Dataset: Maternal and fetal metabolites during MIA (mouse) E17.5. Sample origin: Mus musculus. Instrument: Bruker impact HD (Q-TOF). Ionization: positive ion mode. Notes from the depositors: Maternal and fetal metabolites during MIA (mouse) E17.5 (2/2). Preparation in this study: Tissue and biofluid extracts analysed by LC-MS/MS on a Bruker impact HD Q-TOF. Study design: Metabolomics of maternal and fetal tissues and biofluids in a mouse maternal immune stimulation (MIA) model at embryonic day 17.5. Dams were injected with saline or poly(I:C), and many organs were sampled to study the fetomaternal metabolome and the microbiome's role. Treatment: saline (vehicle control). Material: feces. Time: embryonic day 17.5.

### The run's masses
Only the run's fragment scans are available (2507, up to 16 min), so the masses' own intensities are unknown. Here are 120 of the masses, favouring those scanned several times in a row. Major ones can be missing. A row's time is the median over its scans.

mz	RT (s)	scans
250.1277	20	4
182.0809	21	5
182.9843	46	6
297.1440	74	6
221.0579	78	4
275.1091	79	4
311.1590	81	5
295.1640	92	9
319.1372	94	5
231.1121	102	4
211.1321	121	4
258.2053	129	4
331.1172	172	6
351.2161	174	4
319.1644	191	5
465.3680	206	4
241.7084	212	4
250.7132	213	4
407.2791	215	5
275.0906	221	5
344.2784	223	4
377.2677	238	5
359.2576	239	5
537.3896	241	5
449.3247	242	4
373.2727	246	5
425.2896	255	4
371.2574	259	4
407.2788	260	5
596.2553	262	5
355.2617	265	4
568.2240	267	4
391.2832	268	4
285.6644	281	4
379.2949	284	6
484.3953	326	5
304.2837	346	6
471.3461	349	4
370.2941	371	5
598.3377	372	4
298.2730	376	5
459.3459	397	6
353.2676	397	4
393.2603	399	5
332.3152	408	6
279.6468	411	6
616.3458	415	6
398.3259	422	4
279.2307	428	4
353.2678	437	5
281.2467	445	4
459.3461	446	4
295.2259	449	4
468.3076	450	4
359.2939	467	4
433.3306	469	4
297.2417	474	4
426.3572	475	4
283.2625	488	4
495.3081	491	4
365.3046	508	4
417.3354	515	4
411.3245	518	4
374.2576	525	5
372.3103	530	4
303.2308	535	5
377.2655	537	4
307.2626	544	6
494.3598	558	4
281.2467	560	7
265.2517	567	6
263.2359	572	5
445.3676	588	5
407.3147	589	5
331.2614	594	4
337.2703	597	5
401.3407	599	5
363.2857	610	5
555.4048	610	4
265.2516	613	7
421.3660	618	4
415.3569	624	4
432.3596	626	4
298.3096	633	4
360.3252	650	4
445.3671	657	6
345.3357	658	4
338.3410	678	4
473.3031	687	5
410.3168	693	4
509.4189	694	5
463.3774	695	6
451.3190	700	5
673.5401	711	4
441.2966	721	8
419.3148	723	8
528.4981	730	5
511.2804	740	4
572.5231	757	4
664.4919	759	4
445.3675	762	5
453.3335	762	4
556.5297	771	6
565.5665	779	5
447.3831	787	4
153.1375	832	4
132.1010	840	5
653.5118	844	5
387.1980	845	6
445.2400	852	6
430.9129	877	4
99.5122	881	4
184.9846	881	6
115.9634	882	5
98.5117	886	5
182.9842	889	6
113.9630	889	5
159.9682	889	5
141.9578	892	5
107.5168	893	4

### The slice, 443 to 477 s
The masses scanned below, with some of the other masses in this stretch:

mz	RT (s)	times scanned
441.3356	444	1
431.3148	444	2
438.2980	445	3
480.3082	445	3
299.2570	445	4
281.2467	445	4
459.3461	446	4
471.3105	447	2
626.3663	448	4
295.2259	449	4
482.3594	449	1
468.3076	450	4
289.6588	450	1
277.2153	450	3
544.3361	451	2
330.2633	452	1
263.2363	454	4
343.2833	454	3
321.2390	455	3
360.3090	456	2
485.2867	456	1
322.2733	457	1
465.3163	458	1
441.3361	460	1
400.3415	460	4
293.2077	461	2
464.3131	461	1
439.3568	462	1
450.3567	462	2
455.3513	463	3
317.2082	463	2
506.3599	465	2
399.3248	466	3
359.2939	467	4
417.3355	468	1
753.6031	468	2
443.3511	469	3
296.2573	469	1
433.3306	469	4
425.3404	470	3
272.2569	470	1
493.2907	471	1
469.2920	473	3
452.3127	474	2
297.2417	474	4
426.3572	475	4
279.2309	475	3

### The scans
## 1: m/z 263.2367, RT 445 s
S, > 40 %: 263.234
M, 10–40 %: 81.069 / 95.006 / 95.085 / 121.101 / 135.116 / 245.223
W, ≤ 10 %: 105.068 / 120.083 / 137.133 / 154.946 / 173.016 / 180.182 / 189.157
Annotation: By mass alone: 135.116 C10H15+, 121.101 C9H13+, 95.085 C7H11+, 81.069 C6H9+.

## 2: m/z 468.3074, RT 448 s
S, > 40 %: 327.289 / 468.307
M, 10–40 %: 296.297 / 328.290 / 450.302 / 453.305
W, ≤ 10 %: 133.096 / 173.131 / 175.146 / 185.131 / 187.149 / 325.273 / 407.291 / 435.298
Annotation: Level 3: LPE 17:0 | C22H46NO7P | [M+H]+.
Assigned peaks:
  173.131 C13H17+
  175.146 C13H19+
  325.273 C20H37O3+
  327.289 C20H39O3+
  407.291 C21H44O5P+ (loss of CH3NO2)
  468.307 C22H47NO7P+ precursor

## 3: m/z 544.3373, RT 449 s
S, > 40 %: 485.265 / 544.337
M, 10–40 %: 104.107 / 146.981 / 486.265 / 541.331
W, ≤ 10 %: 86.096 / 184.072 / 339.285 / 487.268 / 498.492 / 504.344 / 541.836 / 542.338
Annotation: Composition C26H52NNaO7P+; not identified further.

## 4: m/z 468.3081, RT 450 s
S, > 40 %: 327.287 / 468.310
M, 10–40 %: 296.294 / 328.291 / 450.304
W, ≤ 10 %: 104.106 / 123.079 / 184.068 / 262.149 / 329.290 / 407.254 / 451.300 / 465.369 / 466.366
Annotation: Fragments are those of a lysophosphatidylethanolamine. Mass fits LPE 17:0, C22H46NO7P, as [M+H]+.
Assigned peaks:
  296.294 C19H38NO+
  327.287 C20H39O3+
  407.254 C20H40O6P+ (loss of C2H7NO)
  468.310 C22H47NO7P+ precursor

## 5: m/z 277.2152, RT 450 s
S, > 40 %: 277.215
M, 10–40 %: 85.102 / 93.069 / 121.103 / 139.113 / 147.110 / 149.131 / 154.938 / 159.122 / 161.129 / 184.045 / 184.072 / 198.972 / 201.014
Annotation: By mass alone: 149.131 C11H17+, 93.069 C7H9+.

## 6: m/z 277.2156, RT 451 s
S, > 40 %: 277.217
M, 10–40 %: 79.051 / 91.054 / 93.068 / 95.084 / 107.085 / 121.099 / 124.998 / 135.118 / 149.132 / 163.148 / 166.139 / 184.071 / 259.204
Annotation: Losses from the precursor: H2O to 259.204. By mass alone: 163.148 C12H19+, 149.132 C11H17+, 107.085 C8H11+, 91.054 C7H7+. Possible markers: 91.054 (benzyl or tropylium).

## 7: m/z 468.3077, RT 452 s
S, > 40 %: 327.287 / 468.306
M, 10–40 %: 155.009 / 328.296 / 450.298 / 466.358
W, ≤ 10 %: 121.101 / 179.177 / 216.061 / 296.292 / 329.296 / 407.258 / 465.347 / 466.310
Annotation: lysophosphatidylethanolamine; LPE 17:0; C22H46NO7P; [M+H]+.
Assigned peaks:
  121.101 C9H13+
  155.009 C3H8O5P+
  216.061 C5H15NO6P+
  327.287 C20H39O3+
  450.298 C22H45NO6P+ (loss of H2O)
  468.306 C22H47NO7P+ precursor

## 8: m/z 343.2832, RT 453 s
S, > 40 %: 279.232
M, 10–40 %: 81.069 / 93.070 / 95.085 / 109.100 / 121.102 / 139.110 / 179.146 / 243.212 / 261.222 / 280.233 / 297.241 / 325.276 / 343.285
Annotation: Composition C20H39O4+; not identified further. Another ion of the same compound would help confirm this. Confidence 0.92.
Assigned peaks:
  81.069 C6H9+
  93.070 C7H9+
  95.085 C7H11+
  109.100 C8H13+
  139.110 C9H15O+
  279.232 C18H31O2+
  297.241 C18H33O3+ (loss of C2H6O)
  343.285 C20H39O4+ precursor

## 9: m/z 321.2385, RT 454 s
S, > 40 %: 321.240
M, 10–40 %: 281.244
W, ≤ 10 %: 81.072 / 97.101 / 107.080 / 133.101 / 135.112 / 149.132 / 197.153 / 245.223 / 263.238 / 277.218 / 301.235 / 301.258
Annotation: Tentative composition C18H34NaO3+. Another ion of the same compound would help confirm this.

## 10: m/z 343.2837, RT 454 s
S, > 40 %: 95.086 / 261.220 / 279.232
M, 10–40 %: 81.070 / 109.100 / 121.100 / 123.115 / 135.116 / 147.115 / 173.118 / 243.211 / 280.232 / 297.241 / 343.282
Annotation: Ion C20H39O4+, likely [M+H]+ of C20H38O4; structure open. Confidence 0.80. Likely class: Fatty Acyls.
Assigned peaks:
  81.070 C6H9+
  95.086 C7H11+
  109.100 C8H13+
  121.100 C9H13+
  123.115 C9H15+
  135.116 C10H15+
  147.115 C11H15+
  261.220 C18H29O+
  279.232 C18H31O2+
  297.241 C18H33O3+ (loss of C2H6O)
  343.282 C20H39O4+ precursor

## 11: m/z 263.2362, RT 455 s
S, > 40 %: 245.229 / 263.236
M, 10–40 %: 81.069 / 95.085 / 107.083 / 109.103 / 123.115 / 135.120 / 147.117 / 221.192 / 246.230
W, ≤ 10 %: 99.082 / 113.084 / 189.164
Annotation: Composition C18H31O+; not identified further.

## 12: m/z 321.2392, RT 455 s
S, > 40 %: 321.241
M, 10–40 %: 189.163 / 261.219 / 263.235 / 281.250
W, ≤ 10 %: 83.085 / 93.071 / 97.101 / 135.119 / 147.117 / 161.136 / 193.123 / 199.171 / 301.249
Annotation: Losses from the precursor: C2H4O2 to 261.219. By mass alone: 97.101 C7H13+, 83.085 C6H11+.

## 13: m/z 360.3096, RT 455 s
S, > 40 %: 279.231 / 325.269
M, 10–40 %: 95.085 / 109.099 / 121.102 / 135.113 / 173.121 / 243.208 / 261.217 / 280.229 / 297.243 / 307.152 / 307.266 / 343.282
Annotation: Appears at about the same time as scan 10, and the two masses fit one molecule, C20H38O4, as [M+H]+ there and [M+NH4]+ here. That would make the ion C20H42NO4+.

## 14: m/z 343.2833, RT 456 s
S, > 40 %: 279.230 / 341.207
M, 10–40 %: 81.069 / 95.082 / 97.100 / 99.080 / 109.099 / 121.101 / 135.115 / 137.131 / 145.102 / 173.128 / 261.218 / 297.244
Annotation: Composition C20H39O4+; not identified further. Another ion of the same compound would help confirm this.

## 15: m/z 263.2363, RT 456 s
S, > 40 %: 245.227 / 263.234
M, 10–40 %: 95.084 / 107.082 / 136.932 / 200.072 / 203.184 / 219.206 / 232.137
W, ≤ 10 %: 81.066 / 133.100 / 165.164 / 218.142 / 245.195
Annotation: By mass alone: 133.100 C10H13+.

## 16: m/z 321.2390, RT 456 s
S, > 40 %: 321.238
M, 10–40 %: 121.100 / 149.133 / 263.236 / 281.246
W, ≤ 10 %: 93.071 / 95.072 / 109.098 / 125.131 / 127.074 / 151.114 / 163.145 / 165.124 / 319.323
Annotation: Tentative composition C18H34NaO3+.

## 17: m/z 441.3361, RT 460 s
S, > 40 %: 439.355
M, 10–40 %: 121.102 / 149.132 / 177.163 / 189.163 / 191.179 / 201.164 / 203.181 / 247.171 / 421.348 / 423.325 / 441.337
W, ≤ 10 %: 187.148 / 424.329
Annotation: Composition C29H45O3+; not identified further.

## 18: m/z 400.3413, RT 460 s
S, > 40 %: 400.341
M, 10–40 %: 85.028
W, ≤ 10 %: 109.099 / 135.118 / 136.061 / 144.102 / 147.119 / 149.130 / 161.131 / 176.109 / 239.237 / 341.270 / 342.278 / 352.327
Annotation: acylcarnitine; CAR 16:0; C23H45NO4; [M+H]+.
Assigned peaks:
  85.028 C4H5O2+
  400.341 C23H46NO4+ precursor

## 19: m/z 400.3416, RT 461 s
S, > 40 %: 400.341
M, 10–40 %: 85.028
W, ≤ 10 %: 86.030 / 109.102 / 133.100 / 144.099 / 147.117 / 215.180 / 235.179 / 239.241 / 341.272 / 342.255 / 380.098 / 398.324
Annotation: Composition C23H46NO4+; not identified further. Confidence 1.00. Likely class: Fatty Acyls.
Assigned peaks:
  85.028 C4H5O2+
  109.102 C8H13+
  400.341 C23H46NO4+ precursor

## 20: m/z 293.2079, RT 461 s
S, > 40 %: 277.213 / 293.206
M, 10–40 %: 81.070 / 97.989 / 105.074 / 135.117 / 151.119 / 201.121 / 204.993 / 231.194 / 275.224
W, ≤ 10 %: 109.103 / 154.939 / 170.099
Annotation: By mass alone: 81.070 C6H9+.

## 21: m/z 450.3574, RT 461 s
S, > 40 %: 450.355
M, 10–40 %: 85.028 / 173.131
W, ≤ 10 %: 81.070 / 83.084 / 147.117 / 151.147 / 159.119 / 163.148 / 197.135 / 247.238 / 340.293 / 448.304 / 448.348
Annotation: [M+H]+ of CAR 20:3, C27H47NO4 (rule-based lipid annotation).
Assigned peaks:
  81.070 C6H9+
  85.028 C4H5O2+
  147.117 C11H15+
  151.147 C11H19+
  163.148 C12H19+
  450.355 C27H48NO4+ precursor

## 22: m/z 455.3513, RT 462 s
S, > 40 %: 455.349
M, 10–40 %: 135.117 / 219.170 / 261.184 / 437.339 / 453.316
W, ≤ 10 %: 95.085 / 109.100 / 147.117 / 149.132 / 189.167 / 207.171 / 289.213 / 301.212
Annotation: Ion C30H47O3+, likely [M+H]+ of C30H46O3; structure open.

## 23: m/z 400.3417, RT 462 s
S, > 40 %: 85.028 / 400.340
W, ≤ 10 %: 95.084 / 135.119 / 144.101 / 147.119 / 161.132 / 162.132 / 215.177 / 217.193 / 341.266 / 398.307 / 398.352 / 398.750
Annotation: Fragments are those of a acylcarnitine. Mass fits CAR 16:0, C23H45NO4, as [M+H]+.
Assigned peaks:
  85.028 C4H5O2+
  95.084 C7H11+
  144.101 C7H14NO2+
  161.132 C12H17+
  341.266 C20H37O4+ (loss of C3H9N)
  400.340 C23H46NO4+ precursor

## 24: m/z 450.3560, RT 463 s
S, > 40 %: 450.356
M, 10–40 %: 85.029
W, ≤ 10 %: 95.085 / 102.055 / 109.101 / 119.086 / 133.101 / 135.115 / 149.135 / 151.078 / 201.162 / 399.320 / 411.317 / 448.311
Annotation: Tentative composition C27H48NO4+. This scan alone may not settle the call.

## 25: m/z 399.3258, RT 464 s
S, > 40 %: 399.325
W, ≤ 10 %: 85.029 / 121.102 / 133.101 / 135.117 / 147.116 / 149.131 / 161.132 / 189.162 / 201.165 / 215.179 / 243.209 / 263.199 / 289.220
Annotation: Composition C27H43O2+; not identified further. This scan alone may not settle the call.

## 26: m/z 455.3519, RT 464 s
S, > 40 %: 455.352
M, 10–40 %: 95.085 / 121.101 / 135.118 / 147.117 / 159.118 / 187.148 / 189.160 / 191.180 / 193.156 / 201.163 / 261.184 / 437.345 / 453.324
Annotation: Composition C30H47O3+; not identified further.

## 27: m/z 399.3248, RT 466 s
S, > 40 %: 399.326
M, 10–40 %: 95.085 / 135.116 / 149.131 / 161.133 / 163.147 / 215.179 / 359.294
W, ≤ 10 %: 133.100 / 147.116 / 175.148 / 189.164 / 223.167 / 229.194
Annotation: Composition C27H43O2+; not identified further. Confidence 1.00. Likely class: Steroids and steroid derivatives.
Assigned peaks:
  95.085 C7H11+
  133.100 C10H13+
  135.116 C10H15+
  147.116 C11H15+
  161.133 C12H17+
  163.147 C12H19+
  175.148 C13H19+
  189.164 C14H21+
  215.179 C16H23+
  229.194 C17H25+
  359.294 C24H39O2+ (loss of C3H4)
  399.326 C27H43O2+ precursor

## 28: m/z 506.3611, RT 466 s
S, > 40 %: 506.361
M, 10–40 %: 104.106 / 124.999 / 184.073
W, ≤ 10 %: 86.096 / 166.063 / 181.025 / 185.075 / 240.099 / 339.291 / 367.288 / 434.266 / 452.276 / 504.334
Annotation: Lipid LPC O-18:2 (C26H52NO6P, [M+H]+); chains and positions are not fixed. Confidence 0.93.
Assigned peaks:
  86.096 C5H12N+
  104.106 C5H14NO+
  124.999 C2H6O4P+
  166.063 C5H13NO3P+
  181.025 C5H10O5P+
  184.073 C5H15NO4P+
  240.099 C8H19NO5P+
  434.266 C21H41NO6P+ (loss of C5H12)
  506.361 C26H53NO6P+ precursor

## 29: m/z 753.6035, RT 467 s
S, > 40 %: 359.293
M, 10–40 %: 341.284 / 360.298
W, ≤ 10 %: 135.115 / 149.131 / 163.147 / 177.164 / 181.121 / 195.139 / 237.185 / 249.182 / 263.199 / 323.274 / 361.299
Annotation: Composition C48H81O6+; not identified further. Confidence 1.00. Likely class: Steroids and steroid derivatives.
Assigned peaks:
  149.131 C11H17+
  163.147 C12H19+
  177.164 C13H21+
  181.121 C11H17O2+
  263.199 C17H27O2+
  323.274 C24H35+
  341.284 C24H37O+
  359.293 C24H39O2+

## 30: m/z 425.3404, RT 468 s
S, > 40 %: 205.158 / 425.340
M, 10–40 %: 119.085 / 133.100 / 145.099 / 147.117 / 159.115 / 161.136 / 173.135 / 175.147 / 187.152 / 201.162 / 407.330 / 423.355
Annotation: Composition C29H45O2+; not identified further. Confidence 1.00. Likely class: Prenol lipids.
Assigned peaks:
  119.085 C9H11+
  133.100 C10H13+
  147.117 C11H15+
  159.115 C12H15+
  175.147 C13H19+
  201.162 C15H21+
  205.158 C14H21O+
  407.330 C29H43O+ (loss of H2O)
  425.340 C29H45O2+ precursor

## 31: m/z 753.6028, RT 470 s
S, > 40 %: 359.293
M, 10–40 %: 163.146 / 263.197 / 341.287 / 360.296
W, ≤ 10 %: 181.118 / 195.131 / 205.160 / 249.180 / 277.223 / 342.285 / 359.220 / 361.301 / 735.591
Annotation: Composition C48H81O6+; not identified further. This scan alone may not settle the call. Confidence 0.98.
Assigned peaks:
  359.220 C22H31O4+
  359.293 C24H39O2+
  735.591 C48H79O5+ (loss of H2O)

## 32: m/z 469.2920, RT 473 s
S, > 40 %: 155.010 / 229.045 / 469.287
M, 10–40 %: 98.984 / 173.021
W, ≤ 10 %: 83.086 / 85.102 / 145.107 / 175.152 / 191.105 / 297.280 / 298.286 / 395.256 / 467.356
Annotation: Lipid LPG O-16:1 (C22H45O8P, [M+H]+); chains and positions are not fixed. Confidence 0.90.
Assigned peaks:
  98.984 H4O4P+
  155.010 C3H8O5P+
  173.021 C3H10O6P+
  229.045 C6H14O7P+
  395.256 C19H40O6P+ (loss of C3H6O2)
  469.287 C22H46O8P+ precursor

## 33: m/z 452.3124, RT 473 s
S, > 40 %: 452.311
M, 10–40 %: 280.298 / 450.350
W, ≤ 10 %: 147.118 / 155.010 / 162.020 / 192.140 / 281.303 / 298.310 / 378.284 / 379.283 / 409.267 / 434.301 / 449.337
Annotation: Tentative composition C22H47NO6P+. Confidence 0.75.
Assigned peaks:
  155.010 C3H8O5P+
  280.298 C19H38N+
  298.310 C19H40NO+
  434.301 C22H45NO5P+ (loss of H2O)
  452.311 C22H47NO6P+ precursor

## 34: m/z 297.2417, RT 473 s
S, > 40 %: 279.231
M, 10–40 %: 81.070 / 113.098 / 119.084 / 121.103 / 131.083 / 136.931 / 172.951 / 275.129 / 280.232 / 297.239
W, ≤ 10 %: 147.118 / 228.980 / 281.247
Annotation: Composition C18H33O3+; not identified further. Confidence 1.00.
Assigned peaks:
  81.070 C6H9+
  119.084 C9H11+
  279.231 C18H31O2+ (loss of H2O)
  297.239 C18H33O3+ precursor

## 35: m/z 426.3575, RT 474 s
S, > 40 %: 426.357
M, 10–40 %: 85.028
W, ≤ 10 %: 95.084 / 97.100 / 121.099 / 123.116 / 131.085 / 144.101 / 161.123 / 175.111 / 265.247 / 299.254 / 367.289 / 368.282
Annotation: Composition C25H48NO4+; not identified further. Confidence 0.99. Likely class: Fatty Acyls.
Assigned peaks:
  85.028 C4H5O2+
  95.084 C7H11+
  97.100 C7H13+
  123.116 C9H15+
  131.085 C10H11+
  144.101 C7H14NO2+
  175.111 C12H15O+
  426.357 C25H48NO4+ precursor

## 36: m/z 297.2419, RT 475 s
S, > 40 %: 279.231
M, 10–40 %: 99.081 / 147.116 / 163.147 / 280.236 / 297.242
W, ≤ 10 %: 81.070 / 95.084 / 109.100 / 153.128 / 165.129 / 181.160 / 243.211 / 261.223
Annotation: Ion C18H33O3+, likely [M+H]+ of C18H32O3; structure open. Confidence 0.95. Likely class: Fatty Acyls.
Assigned peaks:
  99.081 C6H11O+
  147.116 C11H15+
  163.147 C12H19+
  243.211 C18H27+ (loss of 3 H2O)
  279.231 C18H31O2+ (loss of H2O)
  297.242 C18H33O3+ precursor

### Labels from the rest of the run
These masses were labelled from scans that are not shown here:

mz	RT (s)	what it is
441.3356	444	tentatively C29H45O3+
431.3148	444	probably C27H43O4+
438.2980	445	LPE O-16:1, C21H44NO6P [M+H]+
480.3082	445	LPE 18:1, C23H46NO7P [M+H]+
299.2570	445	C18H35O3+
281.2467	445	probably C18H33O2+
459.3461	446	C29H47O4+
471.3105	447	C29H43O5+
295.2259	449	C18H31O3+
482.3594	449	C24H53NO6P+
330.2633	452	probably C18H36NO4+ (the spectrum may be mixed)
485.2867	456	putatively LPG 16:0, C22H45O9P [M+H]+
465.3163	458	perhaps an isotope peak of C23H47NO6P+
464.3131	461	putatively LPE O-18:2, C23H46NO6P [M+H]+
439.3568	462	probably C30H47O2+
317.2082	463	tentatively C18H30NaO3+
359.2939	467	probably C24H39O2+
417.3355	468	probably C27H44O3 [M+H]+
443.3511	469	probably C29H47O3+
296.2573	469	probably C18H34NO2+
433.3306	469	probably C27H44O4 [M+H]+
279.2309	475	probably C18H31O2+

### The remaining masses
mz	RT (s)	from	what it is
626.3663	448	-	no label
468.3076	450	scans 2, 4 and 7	LPE 17:0, C22H46NO7P [M+H]+
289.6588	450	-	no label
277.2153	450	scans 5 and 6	no label
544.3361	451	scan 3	probably C26H52NNaO7P+
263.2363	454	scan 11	probably C18H31O+
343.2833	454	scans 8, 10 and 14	probably C20H38O4 [M+H]+
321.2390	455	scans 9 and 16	tentatively C18H34NaO3+
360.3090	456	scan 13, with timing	probably [M+NH4]+ of the molecule that gives 343.2833 (C20H38O4)
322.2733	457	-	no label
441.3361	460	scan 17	probably C29H45O3+
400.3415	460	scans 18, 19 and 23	CAR 16:0, C23H45NO4 [M+H]+
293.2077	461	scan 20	no label
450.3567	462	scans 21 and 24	CAR 20:3, C27H47NO4 [M+H]+
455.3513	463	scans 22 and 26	probably C30H46O3 [M+H]+
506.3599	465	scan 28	LPC O-18:2, C26H52NO6P [M+H]+
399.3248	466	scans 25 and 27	probably C27H43O2+
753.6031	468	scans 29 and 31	C48H81O6+
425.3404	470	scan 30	C29H45O2+
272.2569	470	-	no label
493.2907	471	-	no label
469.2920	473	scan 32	LPG O-16:1, C22H45O8P [M+H]+
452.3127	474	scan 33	tentatively C22H47NO6P+
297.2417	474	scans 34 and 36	probably C18H32O3 [M+H]+
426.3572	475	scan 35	C25H48NO4+

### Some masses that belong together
- At 454 s, 2 masses probably come from one molecule, C20H38O4: 343.2833 [M+H]+ and 360.3090 [M+NH4]+.